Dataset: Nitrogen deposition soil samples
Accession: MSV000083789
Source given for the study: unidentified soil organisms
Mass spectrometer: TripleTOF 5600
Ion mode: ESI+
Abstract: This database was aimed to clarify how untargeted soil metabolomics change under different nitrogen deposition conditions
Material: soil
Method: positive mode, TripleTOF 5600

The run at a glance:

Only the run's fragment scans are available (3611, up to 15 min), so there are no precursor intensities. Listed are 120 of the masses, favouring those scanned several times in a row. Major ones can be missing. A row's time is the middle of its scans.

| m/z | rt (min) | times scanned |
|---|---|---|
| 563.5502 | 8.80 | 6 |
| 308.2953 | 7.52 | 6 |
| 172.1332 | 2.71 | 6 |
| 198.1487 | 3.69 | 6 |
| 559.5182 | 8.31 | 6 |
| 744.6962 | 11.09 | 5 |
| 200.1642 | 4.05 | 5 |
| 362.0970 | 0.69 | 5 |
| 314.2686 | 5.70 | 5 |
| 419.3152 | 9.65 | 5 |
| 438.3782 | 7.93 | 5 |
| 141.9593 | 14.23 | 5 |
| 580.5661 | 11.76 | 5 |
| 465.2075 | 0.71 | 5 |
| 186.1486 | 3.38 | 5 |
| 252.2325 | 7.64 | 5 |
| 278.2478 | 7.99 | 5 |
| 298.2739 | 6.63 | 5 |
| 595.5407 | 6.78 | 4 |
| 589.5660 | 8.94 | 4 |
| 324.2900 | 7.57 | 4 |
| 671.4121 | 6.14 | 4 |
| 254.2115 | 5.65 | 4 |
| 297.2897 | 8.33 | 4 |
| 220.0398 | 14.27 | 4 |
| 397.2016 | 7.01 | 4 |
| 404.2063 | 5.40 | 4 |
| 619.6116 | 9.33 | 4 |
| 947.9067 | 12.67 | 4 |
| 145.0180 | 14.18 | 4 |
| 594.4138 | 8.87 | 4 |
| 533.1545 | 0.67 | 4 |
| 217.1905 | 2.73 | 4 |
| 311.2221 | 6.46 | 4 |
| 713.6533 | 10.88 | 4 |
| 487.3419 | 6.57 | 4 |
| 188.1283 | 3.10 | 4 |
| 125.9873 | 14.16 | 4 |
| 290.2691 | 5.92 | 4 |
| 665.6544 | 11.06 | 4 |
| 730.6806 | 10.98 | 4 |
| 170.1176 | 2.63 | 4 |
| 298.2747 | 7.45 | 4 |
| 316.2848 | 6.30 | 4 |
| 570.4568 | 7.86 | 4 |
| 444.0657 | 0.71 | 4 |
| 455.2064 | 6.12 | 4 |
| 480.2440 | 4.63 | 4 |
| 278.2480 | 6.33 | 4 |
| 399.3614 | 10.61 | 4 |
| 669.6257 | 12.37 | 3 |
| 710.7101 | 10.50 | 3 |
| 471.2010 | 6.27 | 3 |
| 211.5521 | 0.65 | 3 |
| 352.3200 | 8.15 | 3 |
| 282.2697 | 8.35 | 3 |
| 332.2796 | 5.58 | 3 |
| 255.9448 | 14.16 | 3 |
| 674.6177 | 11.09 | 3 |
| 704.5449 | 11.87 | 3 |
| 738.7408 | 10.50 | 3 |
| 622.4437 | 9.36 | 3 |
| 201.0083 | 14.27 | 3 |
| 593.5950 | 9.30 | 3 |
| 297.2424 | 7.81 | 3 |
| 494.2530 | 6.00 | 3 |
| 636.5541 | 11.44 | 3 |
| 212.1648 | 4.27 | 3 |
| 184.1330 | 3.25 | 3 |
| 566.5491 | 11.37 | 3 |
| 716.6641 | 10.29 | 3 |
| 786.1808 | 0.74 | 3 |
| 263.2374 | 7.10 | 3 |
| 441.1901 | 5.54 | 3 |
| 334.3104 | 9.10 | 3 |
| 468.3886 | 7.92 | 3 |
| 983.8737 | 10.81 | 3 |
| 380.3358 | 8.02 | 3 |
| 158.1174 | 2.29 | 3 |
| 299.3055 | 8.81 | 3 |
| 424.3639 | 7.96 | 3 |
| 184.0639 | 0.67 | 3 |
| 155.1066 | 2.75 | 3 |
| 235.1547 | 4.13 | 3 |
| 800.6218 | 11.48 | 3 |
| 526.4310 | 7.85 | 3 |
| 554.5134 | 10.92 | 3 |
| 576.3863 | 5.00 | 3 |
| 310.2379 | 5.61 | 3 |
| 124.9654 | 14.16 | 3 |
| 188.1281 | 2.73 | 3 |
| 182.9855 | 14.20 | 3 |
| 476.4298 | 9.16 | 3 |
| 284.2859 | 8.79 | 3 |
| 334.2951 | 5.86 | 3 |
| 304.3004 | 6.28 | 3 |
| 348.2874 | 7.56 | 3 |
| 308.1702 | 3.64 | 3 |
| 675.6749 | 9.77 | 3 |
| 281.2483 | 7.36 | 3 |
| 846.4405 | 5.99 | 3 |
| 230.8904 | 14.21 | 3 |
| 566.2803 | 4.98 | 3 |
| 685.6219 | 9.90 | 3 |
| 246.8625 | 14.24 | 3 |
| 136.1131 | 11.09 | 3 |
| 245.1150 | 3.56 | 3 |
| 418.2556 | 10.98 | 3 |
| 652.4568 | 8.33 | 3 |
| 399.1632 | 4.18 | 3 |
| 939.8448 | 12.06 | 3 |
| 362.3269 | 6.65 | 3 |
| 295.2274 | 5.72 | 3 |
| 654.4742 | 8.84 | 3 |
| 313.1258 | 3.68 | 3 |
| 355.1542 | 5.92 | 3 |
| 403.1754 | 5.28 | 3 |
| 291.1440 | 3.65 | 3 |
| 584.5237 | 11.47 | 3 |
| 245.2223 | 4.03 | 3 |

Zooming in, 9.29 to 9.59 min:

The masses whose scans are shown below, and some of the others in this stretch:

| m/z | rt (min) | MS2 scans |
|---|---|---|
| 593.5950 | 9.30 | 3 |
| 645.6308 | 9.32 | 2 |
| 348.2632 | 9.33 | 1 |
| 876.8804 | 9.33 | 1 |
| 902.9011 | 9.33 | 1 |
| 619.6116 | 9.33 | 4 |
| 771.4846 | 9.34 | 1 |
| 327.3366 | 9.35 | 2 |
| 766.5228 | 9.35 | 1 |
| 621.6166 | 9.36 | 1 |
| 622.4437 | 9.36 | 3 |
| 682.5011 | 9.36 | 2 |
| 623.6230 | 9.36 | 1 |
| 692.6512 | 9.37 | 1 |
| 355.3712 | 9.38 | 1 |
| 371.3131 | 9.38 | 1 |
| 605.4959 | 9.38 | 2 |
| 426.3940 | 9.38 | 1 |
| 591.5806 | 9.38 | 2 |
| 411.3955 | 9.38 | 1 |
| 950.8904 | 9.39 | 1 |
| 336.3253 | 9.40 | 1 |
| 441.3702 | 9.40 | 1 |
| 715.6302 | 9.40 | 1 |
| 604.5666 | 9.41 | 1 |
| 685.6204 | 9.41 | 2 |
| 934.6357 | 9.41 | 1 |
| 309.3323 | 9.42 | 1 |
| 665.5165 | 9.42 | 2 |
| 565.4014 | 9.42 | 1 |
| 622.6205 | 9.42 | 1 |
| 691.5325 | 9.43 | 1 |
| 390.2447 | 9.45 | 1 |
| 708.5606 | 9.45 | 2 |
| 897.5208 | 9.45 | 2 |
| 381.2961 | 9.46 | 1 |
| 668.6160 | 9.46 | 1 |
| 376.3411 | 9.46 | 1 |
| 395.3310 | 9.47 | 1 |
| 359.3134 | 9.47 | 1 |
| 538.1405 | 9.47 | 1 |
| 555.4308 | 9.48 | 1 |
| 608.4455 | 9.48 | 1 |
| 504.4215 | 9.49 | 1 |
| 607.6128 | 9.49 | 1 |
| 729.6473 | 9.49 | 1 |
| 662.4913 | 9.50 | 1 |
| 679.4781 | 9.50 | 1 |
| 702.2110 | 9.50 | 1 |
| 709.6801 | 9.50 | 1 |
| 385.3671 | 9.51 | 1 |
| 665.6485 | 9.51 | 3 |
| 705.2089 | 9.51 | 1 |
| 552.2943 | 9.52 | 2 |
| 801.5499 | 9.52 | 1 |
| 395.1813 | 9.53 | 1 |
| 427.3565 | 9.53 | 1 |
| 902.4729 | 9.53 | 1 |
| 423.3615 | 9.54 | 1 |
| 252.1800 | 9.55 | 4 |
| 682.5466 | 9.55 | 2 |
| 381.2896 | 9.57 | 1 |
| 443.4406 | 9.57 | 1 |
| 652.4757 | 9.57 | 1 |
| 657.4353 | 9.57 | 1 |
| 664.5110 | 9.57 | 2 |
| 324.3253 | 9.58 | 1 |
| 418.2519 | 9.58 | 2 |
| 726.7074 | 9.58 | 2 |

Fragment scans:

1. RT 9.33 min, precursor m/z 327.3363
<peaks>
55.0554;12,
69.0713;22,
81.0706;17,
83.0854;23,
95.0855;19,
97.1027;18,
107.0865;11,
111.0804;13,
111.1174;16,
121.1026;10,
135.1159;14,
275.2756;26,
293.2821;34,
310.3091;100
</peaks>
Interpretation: Ion C20H43N2O+, likely [M+H]+ of C20H42N2O; structure open. (p = 0.86).
Annotated peaks: 55.0554 = C4H7+; 69.0713 = C5H9+; 81.0706 = C6H9+; 83.0854 = C6H11+; 95.0855 = C7H11+; 97.1027 = C7H13+; 107.0865 = C8H11+; 111.0804 = C7H11O+; 111.1174 = C8H15+; 121.1026 = C9H13+; 135.1159 = C10H15+; 310.3091 = C20H40NO+

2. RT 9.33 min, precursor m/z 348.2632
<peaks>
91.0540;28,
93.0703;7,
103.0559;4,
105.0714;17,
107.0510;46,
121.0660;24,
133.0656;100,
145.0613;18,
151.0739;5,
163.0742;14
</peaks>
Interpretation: Tentative composition C20H39KNO+. This ion alone may not settle the call.

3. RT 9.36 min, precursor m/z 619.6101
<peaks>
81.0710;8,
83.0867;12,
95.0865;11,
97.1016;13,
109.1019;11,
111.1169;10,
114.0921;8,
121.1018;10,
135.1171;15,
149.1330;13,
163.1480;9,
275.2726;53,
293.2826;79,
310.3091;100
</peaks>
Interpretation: Composition C40H79N2O2+; not identified further. (p = 0.93).
Annotated peaks: 81.0710 = C6H9+; 83.0867 = C6H11+; 95.0865 = C7H11+; 97.1016 = C7H13+; 109.1019 = C8H13+; 111.1169 = C8H15+; 114.0921 = C6H12NO+; 121.1018 = C9H13+; 135.1171 = C10H15+; 149.1330 = C11H17+; 163.1480 = C12H19+; 293.2826 = C20H37O+; 310.3091 = C20H40NO+

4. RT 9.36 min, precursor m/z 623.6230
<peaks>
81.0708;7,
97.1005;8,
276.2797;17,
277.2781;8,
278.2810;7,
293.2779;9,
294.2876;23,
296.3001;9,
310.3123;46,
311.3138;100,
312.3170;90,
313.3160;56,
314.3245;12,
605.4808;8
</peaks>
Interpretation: Possibly a dimer of the ion at 312.3170. Low-mass fragments fit 97.1005 C7H13+, 81.0708 C6H9+. No confident formula. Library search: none.

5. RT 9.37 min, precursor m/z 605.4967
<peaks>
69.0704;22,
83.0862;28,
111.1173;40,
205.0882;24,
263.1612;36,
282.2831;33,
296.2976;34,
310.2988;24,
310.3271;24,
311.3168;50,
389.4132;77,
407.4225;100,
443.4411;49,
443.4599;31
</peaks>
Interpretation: Tentatively CC(O)CCCCCCCCCCCCCCCCCCCCCCCC(O)CCOC1OC(CO)C(O)C(O)C1O or a related isomer (C34H68O8, [M+H]+).

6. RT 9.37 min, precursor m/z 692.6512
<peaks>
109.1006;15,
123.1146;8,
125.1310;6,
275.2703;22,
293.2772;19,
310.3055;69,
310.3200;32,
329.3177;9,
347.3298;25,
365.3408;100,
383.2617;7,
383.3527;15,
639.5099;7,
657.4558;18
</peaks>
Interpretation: No confident formula. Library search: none.

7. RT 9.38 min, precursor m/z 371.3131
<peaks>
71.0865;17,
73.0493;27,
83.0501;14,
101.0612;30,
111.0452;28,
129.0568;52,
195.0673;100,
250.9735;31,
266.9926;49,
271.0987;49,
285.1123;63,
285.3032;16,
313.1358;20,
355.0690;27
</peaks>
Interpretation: Low-mass fragments fit 101.0612 C5H9O2+, 71.0865 C5H11+. No confident formula. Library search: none.

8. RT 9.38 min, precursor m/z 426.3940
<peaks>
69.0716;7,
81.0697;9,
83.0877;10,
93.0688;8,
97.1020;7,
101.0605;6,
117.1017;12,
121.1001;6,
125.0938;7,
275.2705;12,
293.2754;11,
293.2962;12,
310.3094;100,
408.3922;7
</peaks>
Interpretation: Ion C26H52NO3+, likely [M+H]+ of C26H51NO3; structure open. (p = 0.71).
Annotated peaks: 69.0716 = C5H9+; 81.0697 = C6H9+; 93.0688 = C7H9+; 97.1020 = C7H13+; 101.0605 = C5H9O2+; 121.1001 = C9H13+; 310.3094 = C20H40NO+

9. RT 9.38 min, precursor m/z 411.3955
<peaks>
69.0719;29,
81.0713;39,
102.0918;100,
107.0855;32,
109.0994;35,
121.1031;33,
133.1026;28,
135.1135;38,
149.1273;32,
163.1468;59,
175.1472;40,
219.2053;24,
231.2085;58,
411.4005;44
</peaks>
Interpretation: Composition C25H51N2O2+; not identified further. This scan alone may not settle the call. (p = 0.97).
Annotated peaks: 81.0713 = C6H9+; 102.0918 = C5H12NO+; 107.0855 = C8H11+; 133.1026 = C10H13+; 135.1135 = C5H15N2O2+; 149.1273 = C6H17N2O2+; 163.1468 = C12H19+; 175.1472 = C13H19+; 219.2053 = C11H27N2O2+; 231.2085 = C12H27N2O2+

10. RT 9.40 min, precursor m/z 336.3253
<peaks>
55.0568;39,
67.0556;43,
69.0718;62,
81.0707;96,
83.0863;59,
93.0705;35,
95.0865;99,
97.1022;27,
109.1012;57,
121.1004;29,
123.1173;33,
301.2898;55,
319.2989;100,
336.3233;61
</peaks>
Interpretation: Composition C22H42NO+; not identified further. (p = 0.99).
Annotated peaks: 67.0556 = C5H7+; 81.0707 = C6H9+; 83.0863 = C6H11+; 93.0705 = C7H9+; 95.0865 = C7H11+; 97.1022 = C7H13+; 109.1012 = C8H13+; 121.1004 = C9H13+; 123.1173 = C9H15+; 301.2898 = C22H37+; 319.2989 = C22H39O+; 336.3233 = precursor

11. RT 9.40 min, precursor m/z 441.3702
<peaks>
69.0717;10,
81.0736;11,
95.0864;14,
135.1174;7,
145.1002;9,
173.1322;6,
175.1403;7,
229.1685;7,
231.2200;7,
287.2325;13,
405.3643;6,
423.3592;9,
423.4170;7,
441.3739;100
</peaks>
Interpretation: Tentative composition C30H49O2+.

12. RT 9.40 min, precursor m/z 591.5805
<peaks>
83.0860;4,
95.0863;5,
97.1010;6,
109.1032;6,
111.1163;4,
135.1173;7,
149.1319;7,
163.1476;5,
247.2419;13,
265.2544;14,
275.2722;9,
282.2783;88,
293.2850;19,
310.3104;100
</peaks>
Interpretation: Tentative composition C38H75N2O2+. (p = 0.68).
Annotated peaks: 83.0860 = C6H11+; 95.0863 = C7H11+; 97.1010 = C7H13+; 135.1173 = C10H15+; 149.1319 = C11H17+; 163.1476 = C12H19+; 247.2419 = C18H31+; 265.2544 = C18H33O+; 282.2783 = C18H36NO+; 293.2850 = C20H37O+; 310.3104 = C20H40NO+

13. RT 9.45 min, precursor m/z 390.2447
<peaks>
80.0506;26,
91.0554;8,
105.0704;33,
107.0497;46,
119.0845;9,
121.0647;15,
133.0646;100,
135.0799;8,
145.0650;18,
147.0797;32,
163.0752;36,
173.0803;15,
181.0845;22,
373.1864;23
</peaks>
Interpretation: Low-mass fragments fit 105.0704 C8H9+, 80.0506 C5H6N+. Ranked ion formulas (unconfirmed): C19H36NO7+ 0.11. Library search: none.

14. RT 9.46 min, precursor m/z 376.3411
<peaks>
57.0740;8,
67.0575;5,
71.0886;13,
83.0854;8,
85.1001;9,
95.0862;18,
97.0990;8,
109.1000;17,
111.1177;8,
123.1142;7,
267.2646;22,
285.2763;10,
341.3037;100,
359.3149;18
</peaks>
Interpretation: Tentative: MG 18:0 (C21H42O4, [M+NH4]+). Compound class: monoacylglycerol.
Annotated peaks: 83.0854 = C6H11+; 85.1001 = C6H13+; 95.0862 = C7H11+; 109.1000 = C8H13+; 111.1177 = C8H15+; 341.3037 = C21H41O3+; 359.3149 = C21H43O4+

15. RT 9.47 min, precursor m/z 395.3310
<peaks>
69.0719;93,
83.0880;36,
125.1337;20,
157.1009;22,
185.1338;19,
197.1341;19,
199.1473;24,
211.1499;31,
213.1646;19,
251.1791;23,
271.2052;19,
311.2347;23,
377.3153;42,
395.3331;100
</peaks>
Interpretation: Ion C28H43O+, likely [M+H]+ of C28H42O; structure open. (p = 0.74). Likely class: Steroids and steroid derivatives.
Annotated peaks: 125.1337 = C9H17+; 157.1009 = C12H13+; 185.1338 = C14H17+; 197.1341 = C15H17+; 199.1473 = C15H19+; 211.1499 = C16H19+; 213.1646 = C16H21+; 251.1791 = C19H23+; 271.2052 = C19H27O+; 311.2347 = C22H31O+; 395.3331 = precursor
Ranked candidates: CC(C)C(C)C=CC(C)C1CC=C2C3=C(CCC21C)C1(C)CCC(O)CC1=CC3 as [M+H]+: 0.34; Cerevisterol, CC(C)C(C)C=CC(C)C1CCC2C3=CC(O)C4(O)CC(O)CCC4(C)C3CCC21C as [M+H-2H2O]+: 0.14; other: 0.52

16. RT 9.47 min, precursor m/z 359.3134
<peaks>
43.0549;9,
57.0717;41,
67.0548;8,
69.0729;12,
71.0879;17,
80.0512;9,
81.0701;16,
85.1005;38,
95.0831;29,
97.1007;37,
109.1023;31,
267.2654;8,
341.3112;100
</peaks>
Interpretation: Elutes with scan 14, and together they fit one molecule, C21H42O4, as [M+NH4]+ there and [M+H]+ here. Likely the lipid MG 18:0 (C21H42O4, [M+H]+). (p = 0.74).
Annotated peaks: 43.0549 = C3H7+; 57.0717 = C4H9+; 67.0548 = C5H7+; 81.0701 = C6H9+; 85.1005 = C6H13+; 97.1007 = C7H13+; 109.1023 = C8H13+

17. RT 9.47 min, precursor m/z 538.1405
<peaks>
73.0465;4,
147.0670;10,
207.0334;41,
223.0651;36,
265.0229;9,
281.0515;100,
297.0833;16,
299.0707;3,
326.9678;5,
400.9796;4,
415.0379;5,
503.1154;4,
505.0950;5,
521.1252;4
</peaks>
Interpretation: Likely siloxane background ion. (p = 0.95)

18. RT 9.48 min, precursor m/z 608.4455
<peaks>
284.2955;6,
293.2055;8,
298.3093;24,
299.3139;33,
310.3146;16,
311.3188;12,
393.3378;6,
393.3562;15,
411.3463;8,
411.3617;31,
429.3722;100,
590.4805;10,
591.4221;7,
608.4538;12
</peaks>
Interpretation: Tentative composition C35H62NO7+. This scan alone may not settle the call. (p = 0.81).
Annotated peaks: 284.2955 = C18H38NO+; 298.3093 = C19H40NO+; 393.3378 = C25H45O3+; 411.3463 = C25H47O4+; 411.3617 = C29H47O+; 429.3722 = C29H49O2+; 591.4221 = C35H59O7+; 608.4538 = precursor

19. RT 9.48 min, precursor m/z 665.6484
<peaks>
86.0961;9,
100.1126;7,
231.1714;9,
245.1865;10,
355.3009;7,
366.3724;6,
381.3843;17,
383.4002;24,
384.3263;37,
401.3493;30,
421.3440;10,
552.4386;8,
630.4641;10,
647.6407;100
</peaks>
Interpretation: Ion C42H85N2O3+, likely [M+H]+ of C42H84N2O3; structure open. (p = 0.78). Likely class: Fatty Acyls.
Annotated peaks: 86.0961 = C5H12N+; 100.1126 = C6H14N+; 231.1714 = C11H23N2O3+; 245.1865 = C12H25N2O3+; 355.3009 = C25H39O+; 366.3724 = C24H48NO+; 381.3843 = C24H49N2O+; 383.4002 = C24H51N2O+; 647.6407 = C42H83N2O2+
Ranked candidates for C42H84N2O3 [M+H]+: CCCCCCCCCCCCCCCCCC(=O)NCCCCCCNC(=O)CCCCCCCCCCC(O)CCCCCC (in silico): 0.08; CCCCCCCCCCCCCCCCCC(=O)NCCCCCCNC(=O)CC(O)CCCCCCCCCCCCCCC (in silico): 0.05; other: 0.87

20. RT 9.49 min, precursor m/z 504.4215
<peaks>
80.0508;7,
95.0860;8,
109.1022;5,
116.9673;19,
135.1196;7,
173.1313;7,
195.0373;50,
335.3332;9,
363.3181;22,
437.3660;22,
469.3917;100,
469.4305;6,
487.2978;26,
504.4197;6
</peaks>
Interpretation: Low-mass fragments fit 109.1022 C8H13+, 95.0860 C7H11+, 80.0508 C5H6N+. No confident formula. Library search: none.

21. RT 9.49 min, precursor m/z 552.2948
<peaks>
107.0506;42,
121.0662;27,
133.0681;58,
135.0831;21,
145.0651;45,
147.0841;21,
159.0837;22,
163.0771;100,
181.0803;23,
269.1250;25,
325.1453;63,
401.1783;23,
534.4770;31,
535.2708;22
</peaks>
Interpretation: Tentative composition C32H42NO7+. (p = 0.80).
Annotated peaks: 107.0506 = C7H7O+; 121.0662 = C8H9O+; 145.0651 = C10H9O+; 163.0771 = C10H11O2+; 325.1453 = C20H21O4+; 535.2708 = C32H39O7+

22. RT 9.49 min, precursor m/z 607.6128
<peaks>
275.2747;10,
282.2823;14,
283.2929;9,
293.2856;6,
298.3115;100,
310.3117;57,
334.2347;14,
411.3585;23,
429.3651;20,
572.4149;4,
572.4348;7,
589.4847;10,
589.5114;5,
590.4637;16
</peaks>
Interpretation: Ranked ion formulas (unconfirmed): C39H79N2O2+ 0.17. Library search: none.

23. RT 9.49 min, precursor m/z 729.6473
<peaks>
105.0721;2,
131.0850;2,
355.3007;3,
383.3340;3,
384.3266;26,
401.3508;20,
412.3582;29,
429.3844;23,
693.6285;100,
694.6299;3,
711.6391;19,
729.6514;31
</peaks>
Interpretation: Ion C46H85N2O4+, likely [M+H]+ of C46H84N2O4; structure open. (p = 0.72).
Annotated peaks: 384.3266 = C26H42NO+; 412.3582 = C28H46NO+; 429.3844 = C28H49N2O+; 693.6285 = C46H81N2O2+; 711.6391 = C46H83N2O3+; 729.6514 = precursor

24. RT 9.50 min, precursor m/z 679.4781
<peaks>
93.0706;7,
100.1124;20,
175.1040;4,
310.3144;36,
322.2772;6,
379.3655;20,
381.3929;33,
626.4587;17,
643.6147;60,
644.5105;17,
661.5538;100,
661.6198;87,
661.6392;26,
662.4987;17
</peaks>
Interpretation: Low-mass fragments fit 100.1124 C6H14N+, 93.0706 C7H9+. No confident formula. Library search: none.

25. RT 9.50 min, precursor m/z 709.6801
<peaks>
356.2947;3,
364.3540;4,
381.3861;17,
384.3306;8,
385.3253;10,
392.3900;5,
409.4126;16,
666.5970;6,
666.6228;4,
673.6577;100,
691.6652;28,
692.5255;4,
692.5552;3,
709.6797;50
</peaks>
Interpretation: Ion C44H89N2O4+, likely [M+H]+ of C44H88N2O4; structure open. (p = 0.89). Likely class: Fatty Acyls.
Annotated peaks: 381.3861 = C24H49N2O+; 384.3306 = C26H42NO+; 392.3900 = C26H50NO+; 409.4126 = C26H53N2O+; 673.6577 = C44H85N2O2+; 709.6797 = precursor
Ranked candidates for C44H88N2O4 [M+H]+: CCCCCCC(O)CCCCCCCCCCC(=O)NCCCCCCCCNC(=O)CCCCCCCCCCC(O)CCCCCC (in silico): 0.13; 2-hydroxy-N-[4-(2-hydroxyicosanoylamino)butyl]icosanamide, CCCCCCCCCCCCCCCCCCC(O)C(=O)NCCCCNC(=O)C(O)CCCCCCCCCCCCCCCCCC: 0.04; CCCCCCCCC(O)CCCCCCCCCCC(=O)NCCCCCCNC(=O)CCCCCCCCCCC(O)CCCCCC (in silico): 0.03; other: 0.80

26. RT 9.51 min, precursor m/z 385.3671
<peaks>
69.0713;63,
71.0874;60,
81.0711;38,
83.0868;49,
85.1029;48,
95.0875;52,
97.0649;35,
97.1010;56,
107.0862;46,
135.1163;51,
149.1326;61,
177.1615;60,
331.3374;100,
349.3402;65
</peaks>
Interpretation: Ion C24H49O3+, likely [M+H]+ of C24H48O3; structure open. (p = 0.97). Likely class: Fatty Acyls.
Annotated peaks: 69.0713 = C5H9+; 81.0711 = C6H9+; 83.0868 = C6H11+; 85.1029 = C6H13+; 97.0649 = C6H9O+; 97.1010 = C7H13+; 107.0862 = C8H11+; 135.1163 = C10H15+; 149.1326 = C11H17+; 331.3374 = C24H43+
Ranked candidates for C24H48O3 [M+H]+: 24-hydroxytetracosanoate, O=C(O)CCCCCCCCCCCCCCCCCCCCCCCO: 0.28; 15-hydroxytetracosanoic acid, CCCCCCCCCC(O)CCCCCCCCCCCCCC(=O)O: 0.03; other: 0.69

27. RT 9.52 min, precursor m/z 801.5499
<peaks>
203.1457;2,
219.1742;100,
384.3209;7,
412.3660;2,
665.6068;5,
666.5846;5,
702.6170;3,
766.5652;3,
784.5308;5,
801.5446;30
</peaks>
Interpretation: Tentatively Irganox 3114, CC(C)(C)c1cc(Cn2c(=O)n(Cc3cc(C(C)(C)C)c(O)c(C(C)(C)C)c3)c(=O)n(Cc3cc(C(C)(C)C)c(O)c(C(C)(C)C)c3)c2=O)cc(C(C)(C)C)c1O or a related isomer (C48H69N3O6, [M+NH4]+). (p = 0.69).
Annotated peaks: 219.1742 = C15H23O+; 384.3209 = C21H42N3O3+; 784.5308 = C48H70N3O6+; 801.5446 = precursor
Ranked candidates for C48H69N3O6 [M+NH4]+: Irganox 3114, CC(C)(C)c1cc(Cn2c(=O)n(Cc3cc(C(C)(C)C)c(O)c(C(C)(C)C)c3)c(=O)n(Cc3cc(C(C)(C)C)c(O)c(C(C)(C)C)c3)c2=O)cc(C(C)(C)C)c1O: 0.42; other: 0.58

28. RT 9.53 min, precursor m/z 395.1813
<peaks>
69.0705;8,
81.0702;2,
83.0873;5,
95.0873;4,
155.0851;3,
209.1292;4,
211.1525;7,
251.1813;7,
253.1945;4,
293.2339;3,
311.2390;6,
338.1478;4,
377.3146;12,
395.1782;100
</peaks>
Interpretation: Low-mass fragments fit 95.0873 C7H11+, 83.0873 C6H11+, 81.0702 C6H9+, 69.0705 C5H9+. No confident formula. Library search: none.

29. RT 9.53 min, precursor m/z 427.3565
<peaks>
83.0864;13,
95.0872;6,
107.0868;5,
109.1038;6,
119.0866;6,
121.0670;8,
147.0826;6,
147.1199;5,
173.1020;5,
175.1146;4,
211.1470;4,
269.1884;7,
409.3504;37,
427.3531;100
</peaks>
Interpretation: Ranked ion formulas (unconfirmed): C29H47O2+ 0.74. Assuming C29H47O2+: assigned product ions: 409.3504 C29H45O+, 269.1884 C19H25O+, 211.1470 C16H19+, 119.0866 C9H11+, 107.0868 C8H11+, 95.0872 C7H11+, 83.0864 C6H11+. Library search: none.

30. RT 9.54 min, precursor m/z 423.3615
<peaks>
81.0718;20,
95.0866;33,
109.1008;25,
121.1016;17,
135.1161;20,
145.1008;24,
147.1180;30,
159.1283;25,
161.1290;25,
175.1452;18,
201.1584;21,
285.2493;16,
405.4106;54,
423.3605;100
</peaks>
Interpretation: Composition C30H47O+; not identified further. (p = 0.94).
Annotated peaks: 95.0866 = C7H11+; 109.1008 = C8H13+; 121.1016 = C9H13+; 135.1161 = C10H15+; 145.1008 = C11H13+; 147.1180 = C11H15+; 423.3605 = precursor

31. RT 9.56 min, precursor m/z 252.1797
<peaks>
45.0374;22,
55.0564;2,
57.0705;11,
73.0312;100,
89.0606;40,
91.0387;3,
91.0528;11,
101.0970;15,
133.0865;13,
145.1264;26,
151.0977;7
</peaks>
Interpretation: Composition C11H26NO5+; not identified further. Much of the strong signal is not assigned to this ion.

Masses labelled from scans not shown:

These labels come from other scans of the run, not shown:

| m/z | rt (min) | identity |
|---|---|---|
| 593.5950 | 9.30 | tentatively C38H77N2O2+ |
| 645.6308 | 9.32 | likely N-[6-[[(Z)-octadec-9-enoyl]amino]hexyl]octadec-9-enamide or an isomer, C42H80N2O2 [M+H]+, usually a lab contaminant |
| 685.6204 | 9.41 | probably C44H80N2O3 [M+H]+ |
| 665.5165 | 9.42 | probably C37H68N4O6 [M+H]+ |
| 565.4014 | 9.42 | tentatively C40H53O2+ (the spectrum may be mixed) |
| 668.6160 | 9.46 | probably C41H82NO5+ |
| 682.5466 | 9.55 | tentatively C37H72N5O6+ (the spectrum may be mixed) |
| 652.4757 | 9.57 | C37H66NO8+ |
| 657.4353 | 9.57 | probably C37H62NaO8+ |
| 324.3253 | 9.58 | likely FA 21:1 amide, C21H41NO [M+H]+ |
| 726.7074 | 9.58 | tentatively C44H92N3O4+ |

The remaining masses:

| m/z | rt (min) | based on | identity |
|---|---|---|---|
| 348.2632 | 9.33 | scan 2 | tentatively C20H39KNO+ |
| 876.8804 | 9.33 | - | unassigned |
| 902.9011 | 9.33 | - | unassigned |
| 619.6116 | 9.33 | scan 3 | C40H79N2O2+ |
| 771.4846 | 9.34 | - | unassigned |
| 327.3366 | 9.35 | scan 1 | probably C20H42N2O [M+H]+ |
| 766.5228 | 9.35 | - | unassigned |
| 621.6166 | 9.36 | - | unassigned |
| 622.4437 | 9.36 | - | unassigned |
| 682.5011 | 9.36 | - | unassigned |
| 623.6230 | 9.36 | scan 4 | unassigned |
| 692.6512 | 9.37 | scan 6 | unassigned |
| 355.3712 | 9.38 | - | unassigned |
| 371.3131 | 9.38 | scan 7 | unassigned |
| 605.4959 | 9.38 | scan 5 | tentatively CC(O)CCCCCCCCCCCCCCCCCCCCCCCC(O)CCOC1OC(CO)C(O)C(O)C1O or an isomer, C34H68O8 [M+H]+ |
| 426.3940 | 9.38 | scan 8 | probably C26H51NO3 [M+H]+ |
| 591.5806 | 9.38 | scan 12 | tentatively C38H75N2O2+ |
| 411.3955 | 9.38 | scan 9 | probably C25H51N2O2+ |
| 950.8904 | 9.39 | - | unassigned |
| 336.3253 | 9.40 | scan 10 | C22H42NO+ |
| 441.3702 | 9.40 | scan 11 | tentatively C30H49O2+ |
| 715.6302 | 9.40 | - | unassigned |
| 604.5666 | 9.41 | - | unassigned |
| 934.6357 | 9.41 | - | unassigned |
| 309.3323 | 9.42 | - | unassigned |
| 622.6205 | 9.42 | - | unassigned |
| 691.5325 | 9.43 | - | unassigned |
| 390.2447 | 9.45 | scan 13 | unassigned |
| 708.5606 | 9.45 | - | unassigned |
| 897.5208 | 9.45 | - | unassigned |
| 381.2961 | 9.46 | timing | probably [M+Na]+ of the molecule that gives 359.3134 (likely MG 18:0) |
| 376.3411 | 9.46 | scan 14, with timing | probably [M+NH4]+ of the molecule that gives 359.3134 (likely MG 18:0) |
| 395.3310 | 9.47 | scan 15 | probably C28H42O [M+H]+ |
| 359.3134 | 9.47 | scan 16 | likely MG 18:0, C21H42O4 [M+H]+ |
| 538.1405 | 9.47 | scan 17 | probably a siloxane background ion |
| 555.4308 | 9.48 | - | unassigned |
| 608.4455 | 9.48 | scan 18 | tentatively C35H62NO7+ |
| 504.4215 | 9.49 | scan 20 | unassigned |
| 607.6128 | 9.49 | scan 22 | unassigned |
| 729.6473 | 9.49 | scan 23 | probably C46H84N2O4 [M+H]+ |
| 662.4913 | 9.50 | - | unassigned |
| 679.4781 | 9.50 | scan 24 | unassigned |
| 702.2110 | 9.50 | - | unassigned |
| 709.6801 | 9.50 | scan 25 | probably C44H88N2O4 [M+H]+ |
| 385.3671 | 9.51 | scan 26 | probably C24H48O3 [M+H]+ |
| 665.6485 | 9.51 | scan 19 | probably C42H84N2O3 [M+H]+ |
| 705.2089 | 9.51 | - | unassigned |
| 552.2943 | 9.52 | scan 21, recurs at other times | tentatively C32H42NO7+ (perhaps background, or a peak's tail) |
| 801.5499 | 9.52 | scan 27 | tentatively Irganox 3114 or an isomer, C48H69N3O6 [M+NH4]+, usually a lab contaminant |
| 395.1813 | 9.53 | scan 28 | unassigned |
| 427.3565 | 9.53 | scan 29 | unassigned |
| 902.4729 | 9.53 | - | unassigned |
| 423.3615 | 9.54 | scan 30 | C30H47O+ |
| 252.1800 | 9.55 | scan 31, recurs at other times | probably C11H26NO5+ (the spectrum may be mixed) (perhaps background, or a peak's tail) |
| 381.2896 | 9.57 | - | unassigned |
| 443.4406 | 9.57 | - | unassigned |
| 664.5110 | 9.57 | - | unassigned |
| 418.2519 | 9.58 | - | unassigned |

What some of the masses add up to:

- At 9.47 min, 3 masses probably come from one molecule, likely MG 18:0 (C21H42O4): 359.3134 [M+H]+, 381.2961 [M+Na]+ and 376.3411 [M+NH4]+.